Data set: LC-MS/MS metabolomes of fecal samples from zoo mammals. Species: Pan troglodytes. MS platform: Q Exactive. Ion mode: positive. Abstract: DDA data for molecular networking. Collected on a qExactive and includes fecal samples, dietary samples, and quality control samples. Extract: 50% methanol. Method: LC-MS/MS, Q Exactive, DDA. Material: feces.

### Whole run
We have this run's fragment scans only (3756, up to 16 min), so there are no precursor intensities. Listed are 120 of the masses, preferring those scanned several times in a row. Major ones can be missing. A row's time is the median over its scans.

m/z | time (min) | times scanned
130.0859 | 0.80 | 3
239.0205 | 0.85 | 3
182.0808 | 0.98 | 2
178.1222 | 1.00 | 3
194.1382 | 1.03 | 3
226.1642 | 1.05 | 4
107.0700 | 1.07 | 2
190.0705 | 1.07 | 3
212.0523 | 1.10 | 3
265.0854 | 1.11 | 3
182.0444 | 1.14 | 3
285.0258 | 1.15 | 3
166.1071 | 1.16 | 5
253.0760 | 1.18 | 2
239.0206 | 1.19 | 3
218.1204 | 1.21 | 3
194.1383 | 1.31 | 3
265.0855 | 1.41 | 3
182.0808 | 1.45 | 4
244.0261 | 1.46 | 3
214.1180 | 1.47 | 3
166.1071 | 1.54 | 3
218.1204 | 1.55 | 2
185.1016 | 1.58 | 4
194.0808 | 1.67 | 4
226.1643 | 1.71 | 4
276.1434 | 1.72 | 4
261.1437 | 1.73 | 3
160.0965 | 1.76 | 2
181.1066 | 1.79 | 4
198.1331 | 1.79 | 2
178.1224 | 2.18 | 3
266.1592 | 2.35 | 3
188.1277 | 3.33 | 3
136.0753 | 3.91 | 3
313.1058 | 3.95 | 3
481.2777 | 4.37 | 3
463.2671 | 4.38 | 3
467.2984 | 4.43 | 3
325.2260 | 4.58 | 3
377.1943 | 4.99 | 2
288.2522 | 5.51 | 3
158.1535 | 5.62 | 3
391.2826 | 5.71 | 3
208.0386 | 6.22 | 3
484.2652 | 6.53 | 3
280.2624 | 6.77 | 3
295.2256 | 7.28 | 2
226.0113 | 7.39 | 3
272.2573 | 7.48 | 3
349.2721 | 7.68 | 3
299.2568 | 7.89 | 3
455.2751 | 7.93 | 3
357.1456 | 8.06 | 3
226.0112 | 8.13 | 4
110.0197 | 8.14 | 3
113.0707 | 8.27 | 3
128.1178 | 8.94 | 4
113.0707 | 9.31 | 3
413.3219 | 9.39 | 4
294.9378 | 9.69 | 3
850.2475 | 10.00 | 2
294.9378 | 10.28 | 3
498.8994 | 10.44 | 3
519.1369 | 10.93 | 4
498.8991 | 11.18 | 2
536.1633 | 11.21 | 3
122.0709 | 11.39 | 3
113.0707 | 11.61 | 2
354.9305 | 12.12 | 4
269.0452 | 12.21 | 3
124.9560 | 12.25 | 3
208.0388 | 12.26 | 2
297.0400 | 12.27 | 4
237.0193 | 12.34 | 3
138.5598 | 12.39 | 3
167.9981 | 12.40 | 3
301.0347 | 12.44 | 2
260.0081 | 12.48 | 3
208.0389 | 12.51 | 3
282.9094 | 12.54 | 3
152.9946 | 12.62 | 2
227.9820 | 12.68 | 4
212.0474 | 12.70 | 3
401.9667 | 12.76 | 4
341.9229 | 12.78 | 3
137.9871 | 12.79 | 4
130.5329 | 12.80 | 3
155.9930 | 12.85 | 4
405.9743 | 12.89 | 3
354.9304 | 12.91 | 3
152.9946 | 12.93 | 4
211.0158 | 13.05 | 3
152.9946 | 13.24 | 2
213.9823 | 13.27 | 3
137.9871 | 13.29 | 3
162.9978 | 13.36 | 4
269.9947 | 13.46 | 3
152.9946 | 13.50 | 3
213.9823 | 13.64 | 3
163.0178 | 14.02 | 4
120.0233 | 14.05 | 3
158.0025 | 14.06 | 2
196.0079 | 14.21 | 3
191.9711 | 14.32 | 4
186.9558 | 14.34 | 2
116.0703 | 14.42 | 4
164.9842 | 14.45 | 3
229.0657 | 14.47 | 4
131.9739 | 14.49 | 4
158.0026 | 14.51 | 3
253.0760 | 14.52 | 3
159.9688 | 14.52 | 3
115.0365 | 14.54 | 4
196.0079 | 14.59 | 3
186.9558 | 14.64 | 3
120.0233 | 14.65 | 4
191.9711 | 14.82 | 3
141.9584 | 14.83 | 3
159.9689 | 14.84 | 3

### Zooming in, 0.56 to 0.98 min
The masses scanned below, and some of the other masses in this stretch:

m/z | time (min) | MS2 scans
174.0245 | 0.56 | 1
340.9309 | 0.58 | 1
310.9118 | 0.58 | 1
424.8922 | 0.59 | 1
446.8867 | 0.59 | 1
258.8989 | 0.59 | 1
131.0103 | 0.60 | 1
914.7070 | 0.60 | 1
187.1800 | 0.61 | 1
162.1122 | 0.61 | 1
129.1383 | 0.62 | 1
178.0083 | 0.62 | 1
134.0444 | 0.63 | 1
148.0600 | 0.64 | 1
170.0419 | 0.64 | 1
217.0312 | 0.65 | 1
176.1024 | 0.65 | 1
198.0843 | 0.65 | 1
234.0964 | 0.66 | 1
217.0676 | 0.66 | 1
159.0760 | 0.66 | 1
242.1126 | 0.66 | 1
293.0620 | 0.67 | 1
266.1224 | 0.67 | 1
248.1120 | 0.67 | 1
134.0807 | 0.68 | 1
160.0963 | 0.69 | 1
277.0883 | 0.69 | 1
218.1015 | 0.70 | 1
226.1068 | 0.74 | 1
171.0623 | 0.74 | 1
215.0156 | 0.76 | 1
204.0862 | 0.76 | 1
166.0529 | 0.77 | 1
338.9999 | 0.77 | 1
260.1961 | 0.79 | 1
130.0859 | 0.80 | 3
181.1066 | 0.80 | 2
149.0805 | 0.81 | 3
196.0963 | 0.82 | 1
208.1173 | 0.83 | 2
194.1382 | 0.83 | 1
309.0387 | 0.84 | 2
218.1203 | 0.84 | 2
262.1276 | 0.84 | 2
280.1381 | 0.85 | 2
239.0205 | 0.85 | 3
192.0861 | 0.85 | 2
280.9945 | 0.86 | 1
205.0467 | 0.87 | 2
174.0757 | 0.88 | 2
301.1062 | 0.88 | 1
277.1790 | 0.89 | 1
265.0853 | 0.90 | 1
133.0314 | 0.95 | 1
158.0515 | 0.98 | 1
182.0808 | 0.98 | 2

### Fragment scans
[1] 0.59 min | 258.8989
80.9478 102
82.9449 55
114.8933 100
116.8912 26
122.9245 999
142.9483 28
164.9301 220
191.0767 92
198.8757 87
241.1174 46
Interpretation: Reads as inorganic or metal-containing ion.

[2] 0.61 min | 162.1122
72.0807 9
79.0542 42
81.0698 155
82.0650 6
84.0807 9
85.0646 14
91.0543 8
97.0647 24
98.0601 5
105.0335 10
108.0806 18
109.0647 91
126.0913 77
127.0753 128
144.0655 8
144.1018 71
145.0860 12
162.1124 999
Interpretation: Ion formula C7H16NO3+; adduct and structure open.

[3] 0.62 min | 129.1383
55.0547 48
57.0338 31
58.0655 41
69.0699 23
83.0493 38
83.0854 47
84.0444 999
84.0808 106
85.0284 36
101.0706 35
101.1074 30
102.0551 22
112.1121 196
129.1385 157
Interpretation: Neutral losses: NH3 to 112.1121, C2H7N to 84.0808. C7H17N2+; most likely C7H16N2 as [M+H]+. No structure assigned. Some main peaks are unassigned, so the spectrum may be mixed.

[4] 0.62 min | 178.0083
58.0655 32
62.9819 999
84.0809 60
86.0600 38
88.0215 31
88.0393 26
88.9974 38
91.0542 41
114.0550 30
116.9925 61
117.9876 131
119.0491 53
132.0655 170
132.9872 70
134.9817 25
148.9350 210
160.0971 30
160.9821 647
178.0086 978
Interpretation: Reads as inorganic or metal-containing ion.

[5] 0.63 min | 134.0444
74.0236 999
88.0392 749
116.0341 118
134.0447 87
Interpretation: Aspartic acid, NC(CC(=O)O)C(=O)O; C4H7NO4, [M+H]+. No standard was run. Class: Carboxylic acids and derivatives.
Possible structures for C4H7NO4 [M+H]+ (probability):
  Aspartic acid, NC(CC(=O)O)C(=O)O (97%)
  other (3%)

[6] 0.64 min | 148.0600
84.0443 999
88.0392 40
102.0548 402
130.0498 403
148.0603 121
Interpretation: Level 2: glutamic acid | C5H9NO4 | [M+H]+ | NC(CCC(=O)O)C(=O)O. Class: Organic acids and derivatives / Carboxylic acids and derivatives.

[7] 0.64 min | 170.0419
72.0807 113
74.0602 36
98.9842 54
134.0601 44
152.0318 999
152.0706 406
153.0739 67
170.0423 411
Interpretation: Appears at about the same time as scan 6, and together they fit one molecule, C5H9NO4, as [M+H]+ there and [M+Na]+ here. glutamic acid, NC(CCC(=O)O)C(=O)O; C5H9NO4, [M+Na]+. No standard was run. Class: Carboxylic acids and derivatives.
Possible structures for C5H9NO4 [M+Na]+ (probability):
  glutamic acid, NC(CCC(=O)O)C(=O)O (92%)
  other (8%)

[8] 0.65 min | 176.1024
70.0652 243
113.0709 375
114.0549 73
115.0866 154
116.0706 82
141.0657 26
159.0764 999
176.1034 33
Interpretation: C6H13N3O3, seen as [M+H]+. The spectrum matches Citrulline, NC(=O)NCCCC(N)C(=O)O (MSI level 2). Class: Organic acids and derivatives / Carboxylic acids and derivatives.

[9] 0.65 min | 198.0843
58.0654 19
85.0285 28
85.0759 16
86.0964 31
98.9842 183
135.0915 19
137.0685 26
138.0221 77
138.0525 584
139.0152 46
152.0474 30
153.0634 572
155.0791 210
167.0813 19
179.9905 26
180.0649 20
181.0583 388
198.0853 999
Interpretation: Elutes with scan 8, and together they fit one molecule, C6H13N3O3, as [M+H]+ there and [M+Na]+ here. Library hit: Citrulline; C6H13N3O3; [M+Na]+; NC(=O)NCCCC(N)C(=O)O. Compound class: Carboxylic acids and derivatives.

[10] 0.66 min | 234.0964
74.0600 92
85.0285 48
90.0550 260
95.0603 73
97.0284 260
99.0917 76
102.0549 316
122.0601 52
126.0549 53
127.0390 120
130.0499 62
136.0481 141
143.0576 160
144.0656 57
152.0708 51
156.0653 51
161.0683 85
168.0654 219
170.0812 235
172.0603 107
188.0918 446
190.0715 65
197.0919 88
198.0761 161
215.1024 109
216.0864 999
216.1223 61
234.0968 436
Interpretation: Ion formula C9H16NO6+; adduct and structure open. Class: Carboxylic acids and derivatives.

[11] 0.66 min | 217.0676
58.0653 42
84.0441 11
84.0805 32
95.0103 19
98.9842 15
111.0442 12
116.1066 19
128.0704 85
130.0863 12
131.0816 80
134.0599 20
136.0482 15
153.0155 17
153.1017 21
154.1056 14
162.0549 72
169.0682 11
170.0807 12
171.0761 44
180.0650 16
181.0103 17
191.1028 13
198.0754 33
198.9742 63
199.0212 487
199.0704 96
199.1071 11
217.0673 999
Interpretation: Ion formula C7H14NaO6+; adduct and structure open. This ion alone may not settle the call.

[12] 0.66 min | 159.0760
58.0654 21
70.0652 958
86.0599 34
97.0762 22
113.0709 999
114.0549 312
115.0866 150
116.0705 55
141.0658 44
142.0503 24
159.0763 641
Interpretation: Comes out with scan 8, and the two masses fit one molecule, C6H13N3O3, as [M+H]+ there and [M+H-NH3]+ here. That would make the ion C6H11N2O3+.

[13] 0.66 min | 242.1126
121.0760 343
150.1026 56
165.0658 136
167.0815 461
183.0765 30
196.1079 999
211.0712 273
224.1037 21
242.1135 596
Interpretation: C10H16N3O4+; most likely C10H15N3O4 as [M+H]+. No structure assigned. Class: Carboxylic acids and derivatives.

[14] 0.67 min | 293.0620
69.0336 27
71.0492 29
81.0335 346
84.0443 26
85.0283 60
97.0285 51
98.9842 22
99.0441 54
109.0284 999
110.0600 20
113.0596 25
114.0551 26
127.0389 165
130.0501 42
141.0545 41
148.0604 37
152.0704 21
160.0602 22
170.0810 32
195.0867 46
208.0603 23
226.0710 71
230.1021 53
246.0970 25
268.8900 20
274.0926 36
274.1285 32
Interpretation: Ion formula C12H14NaO7+; adduct and structure open. This ion alone may not settle the call.

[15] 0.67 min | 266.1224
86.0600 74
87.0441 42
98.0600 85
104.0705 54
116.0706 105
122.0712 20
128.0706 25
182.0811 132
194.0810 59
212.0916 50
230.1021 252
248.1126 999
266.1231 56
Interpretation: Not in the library, but it fragments like a known compound (O=CC(NCC(O)CO)C(O)C(O)C(O)CO) offset by +12.0000 = +C. Formula C10H19NO7, [M+H]+. The scaffold is a hypothesis.

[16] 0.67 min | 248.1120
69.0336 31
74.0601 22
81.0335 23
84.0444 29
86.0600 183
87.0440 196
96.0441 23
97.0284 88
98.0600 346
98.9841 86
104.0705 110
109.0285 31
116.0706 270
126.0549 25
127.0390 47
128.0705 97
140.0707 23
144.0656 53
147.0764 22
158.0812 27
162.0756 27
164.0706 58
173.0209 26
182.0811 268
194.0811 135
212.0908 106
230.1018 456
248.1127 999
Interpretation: Comes out with scan 15, and the two masses fit one molecule, C10H19NO7, as [M+H]+ there and [M+H-H2O]+ here. The ion is then C10H18NO6+.

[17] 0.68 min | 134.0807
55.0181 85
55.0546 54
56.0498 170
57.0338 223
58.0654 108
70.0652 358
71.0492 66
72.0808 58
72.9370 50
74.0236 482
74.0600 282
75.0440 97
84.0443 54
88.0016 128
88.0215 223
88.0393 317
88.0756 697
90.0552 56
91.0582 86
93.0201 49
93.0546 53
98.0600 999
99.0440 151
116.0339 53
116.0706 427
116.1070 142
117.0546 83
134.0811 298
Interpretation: C5H12NO3+; most likely C5H11NO3 as [M+H]+. No structure assigned. Class: Carboxylic acids and derivatives.
Possible structures for C5H11NO3 [M+H]+ (probability):
  2-Amino-4-hydroxy-3-methylbutanoic acid, CC(CO)C(N)C(=O)O (6%)
  CC(C)(O)C(N)C(=O)O (6%)
  CCC(O)C(N)C(=O)O (4%)
  other (84%)

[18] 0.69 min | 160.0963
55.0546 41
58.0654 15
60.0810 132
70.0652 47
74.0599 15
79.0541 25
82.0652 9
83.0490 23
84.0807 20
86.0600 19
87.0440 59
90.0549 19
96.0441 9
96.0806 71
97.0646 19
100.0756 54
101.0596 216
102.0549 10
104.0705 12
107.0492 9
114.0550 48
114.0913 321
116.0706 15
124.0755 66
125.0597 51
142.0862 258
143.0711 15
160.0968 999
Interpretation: Ion formula C7H14NO3+; adduct and structure open.

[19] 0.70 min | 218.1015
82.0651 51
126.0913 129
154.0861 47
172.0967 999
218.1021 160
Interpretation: C9H16NO5+; most likely C9H15NO5 as [M+H]+. No structure assigned. Class: Carboxylic acids and derivatives.

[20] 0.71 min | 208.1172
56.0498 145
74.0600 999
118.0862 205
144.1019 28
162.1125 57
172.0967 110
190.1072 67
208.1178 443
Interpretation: C8H18NO5+; most likely C8H17NO5 as [M+H]+. No structure assigned.

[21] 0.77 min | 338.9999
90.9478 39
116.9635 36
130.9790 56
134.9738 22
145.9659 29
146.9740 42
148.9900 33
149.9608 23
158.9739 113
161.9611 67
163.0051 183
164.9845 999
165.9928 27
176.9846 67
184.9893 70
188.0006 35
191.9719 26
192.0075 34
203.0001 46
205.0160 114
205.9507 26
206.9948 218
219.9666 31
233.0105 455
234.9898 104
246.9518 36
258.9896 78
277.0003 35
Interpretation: Likely iron adduct ion: FeC9H15O10+.

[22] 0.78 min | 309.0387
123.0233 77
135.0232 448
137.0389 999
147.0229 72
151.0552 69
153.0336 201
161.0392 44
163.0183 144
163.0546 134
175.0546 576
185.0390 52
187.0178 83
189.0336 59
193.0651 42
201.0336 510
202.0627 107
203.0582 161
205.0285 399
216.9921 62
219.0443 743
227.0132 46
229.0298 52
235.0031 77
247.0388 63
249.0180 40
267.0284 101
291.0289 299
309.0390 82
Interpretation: Neutral losses: H2O to 291.0289, C2H2O to 267.0284. Fragments with one fitting formula: 163.0546 C13H7+. Candidate ion formulas, none certain: C9H15N2O6P2+ 0.26. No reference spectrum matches.

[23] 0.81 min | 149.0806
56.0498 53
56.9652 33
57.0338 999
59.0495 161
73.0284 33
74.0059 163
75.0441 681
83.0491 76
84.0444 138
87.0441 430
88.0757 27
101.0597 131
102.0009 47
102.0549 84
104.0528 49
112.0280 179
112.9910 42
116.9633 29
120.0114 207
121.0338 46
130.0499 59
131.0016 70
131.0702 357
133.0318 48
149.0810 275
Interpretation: Ion formula C6H13O4+; adduct and structure open.

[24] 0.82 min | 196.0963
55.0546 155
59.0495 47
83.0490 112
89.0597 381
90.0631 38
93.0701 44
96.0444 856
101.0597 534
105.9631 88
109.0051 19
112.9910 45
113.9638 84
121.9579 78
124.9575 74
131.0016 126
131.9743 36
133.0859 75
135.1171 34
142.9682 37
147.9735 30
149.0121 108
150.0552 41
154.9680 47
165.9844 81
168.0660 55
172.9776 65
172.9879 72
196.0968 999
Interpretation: C10H14NO3+; most likely C10H13NO3 as [M+H]+. No structure assigned.

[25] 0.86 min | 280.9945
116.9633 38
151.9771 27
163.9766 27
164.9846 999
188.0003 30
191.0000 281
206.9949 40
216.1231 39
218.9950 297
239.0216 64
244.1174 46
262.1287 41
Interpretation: Likely iron adduct ion: FeC7H13O8+.

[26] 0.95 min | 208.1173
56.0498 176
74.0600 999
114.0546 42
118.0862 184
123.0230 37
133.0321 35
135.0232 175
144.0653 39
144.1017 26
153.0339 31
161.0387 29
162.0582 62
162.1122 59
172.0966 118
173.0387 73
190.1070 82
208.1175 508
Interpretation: Ion formula C8H18NO5+; adduct and structure open.

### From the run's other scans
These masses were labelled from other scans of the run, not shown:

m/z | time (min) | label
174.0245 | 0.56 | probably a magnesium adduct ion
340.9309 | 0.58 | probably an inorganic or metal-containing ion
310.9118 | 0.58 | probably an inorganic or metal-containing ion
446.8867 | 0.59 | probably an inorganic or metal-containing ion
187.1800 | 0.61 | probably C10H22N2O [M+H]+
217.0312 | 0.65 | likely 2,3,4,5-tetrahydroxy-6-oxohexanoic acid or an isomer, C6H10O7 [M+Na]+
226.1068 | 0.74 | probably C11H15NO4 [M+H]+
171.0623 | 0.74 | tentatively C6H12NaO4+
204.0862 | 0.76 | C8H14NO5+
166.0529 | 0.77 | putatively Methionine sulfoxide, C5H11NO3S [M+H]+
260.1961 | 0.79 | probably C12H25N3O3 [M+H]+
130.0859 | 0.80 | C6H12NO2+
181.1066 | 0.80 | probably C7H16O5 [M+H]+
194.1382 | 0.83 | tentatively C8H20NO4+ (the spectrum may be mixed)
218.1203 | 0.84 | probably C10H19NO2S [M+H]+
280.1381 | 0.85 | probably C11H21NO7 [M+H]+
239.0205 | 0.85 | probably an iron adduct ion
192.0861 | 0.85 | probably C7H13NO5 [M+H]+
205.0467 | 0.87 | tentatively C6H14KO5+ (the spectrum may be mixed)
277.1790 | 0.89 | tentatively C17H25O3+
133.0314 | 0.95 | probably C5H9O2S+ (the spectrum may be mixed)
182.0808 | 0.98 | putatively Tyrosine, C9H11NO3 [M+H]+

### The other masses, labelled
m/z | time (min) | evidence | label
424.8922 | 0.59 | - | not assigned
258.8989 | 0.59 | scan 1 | probably an inorganic or metal-containing ion
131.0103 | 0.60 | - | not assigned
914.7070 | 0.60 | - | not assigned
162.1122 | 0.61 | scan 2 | C7H16NO3+
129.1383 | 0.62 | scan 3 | probably C7H16N2 [M+H]+ (the spectrum may be mixed)
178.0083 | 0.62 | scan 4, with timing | probably [M+2Na-H]+ of the molecule that gives 134.0444 (Aspartic acid)
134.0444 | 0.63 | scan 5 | Aspartic acid, C4H7NO4 [M+H]+
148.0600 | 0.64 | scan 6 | putatively glutamic acid, C5H9NO4 [M+H]+
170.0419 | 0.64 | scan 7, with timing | probably [M+Na]+ of the molecule that gives 148.0600 (putatively glutamic acid)
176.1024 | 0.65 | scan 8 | putatively Citrulline, C6H13N3O3 [M+H]+
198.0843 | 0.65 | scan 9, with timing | probably [M+Na]+ of the molecule that gives 176.1024 (putatively Citrulline)
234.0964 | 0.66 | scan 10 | C9H16NO6+
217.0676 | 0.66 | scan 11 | probably C7H14NaO6+
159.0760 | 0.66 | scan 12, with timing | probably [M+H-NH3]+ of the molecule that gives 176.1024 (putatively Citrulline)
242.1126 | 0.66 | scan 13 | probably C10H15N3O4 [M+H]+
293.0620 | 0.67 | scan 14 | probably C12H14NaO7+
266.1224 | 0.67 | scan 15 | probably C10H19NO7 [M+H]+
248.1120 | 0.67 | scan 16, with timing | probably [M+H-H2O]+ of the molecule that gives 266.1224 (C10H19NO7)
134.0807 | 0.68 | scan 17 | probably C5H11NO3 [M+H]+
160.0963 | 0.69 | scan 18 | C7H14NO3+
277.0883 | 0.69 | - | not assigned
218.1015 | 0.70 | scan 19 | probably C9H15NO5 [M+H]+
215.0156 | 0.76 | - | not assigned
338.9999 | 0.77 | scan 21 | probably an iron adduct ion
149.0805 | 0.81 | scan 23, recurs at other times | C6H13O4+ (perhaps background, or a peak's tail)
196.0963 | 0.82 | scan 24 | probably C10H13NO3 [M+H]+
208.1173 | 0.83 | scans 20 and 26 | probably C8H17NO5 [M+H]+
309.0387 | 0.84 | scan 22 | not assigned
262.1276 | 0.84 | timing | probably [M+H-H2O]+ of the molecule that gives 280.1381 (C11H21NO7)
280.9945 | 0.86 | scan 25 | probably an iron adduct ion
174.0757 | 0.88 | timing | probably [M+H-H2O]+ of the molecule that gives 192.0861 (C7H13NO5)
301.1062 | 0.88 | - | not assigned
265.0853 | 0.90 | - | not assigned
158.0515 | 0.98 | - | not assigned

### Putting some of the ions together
- At 0.63 min, 2 masses probably come from one molecule, Aspartic acid (C4H7NO4): 134.0444 [M+H]+ and 178.0083 [M+2Na-H]+.
- At 0.64 min, 2 masses probably come from one molecule, putatively glutamic acid (C5H9NO4): 148.0600 [M+H]+ and 170.0419 [M+Na]+.
- At 0.65 min, 3 masses probably come from one molecule, putatively Citrulline (C6H13N3O3): 176.1024 [M+H]+, 198.0843 [M+Na]+ and 159.0760 [M+H-NH3]+.
- At 0.67 min, 2 masses probably come from one molecule, C10H19NO7: 266.1224 [M+H]+ and 248.1120 [M+H-H2O]+.
- At 0.85 min, 2 masses probably come from one molecule, C11H21NO7: 280.1381 [M+H]+ and 262.1276 [M+H-H2O]+.
- At 0.85 min, 2 masses probably come from one molecule, C7H13NO5: 192.0861 [M+H]+ and 174.0757 [M+H-H2O]+.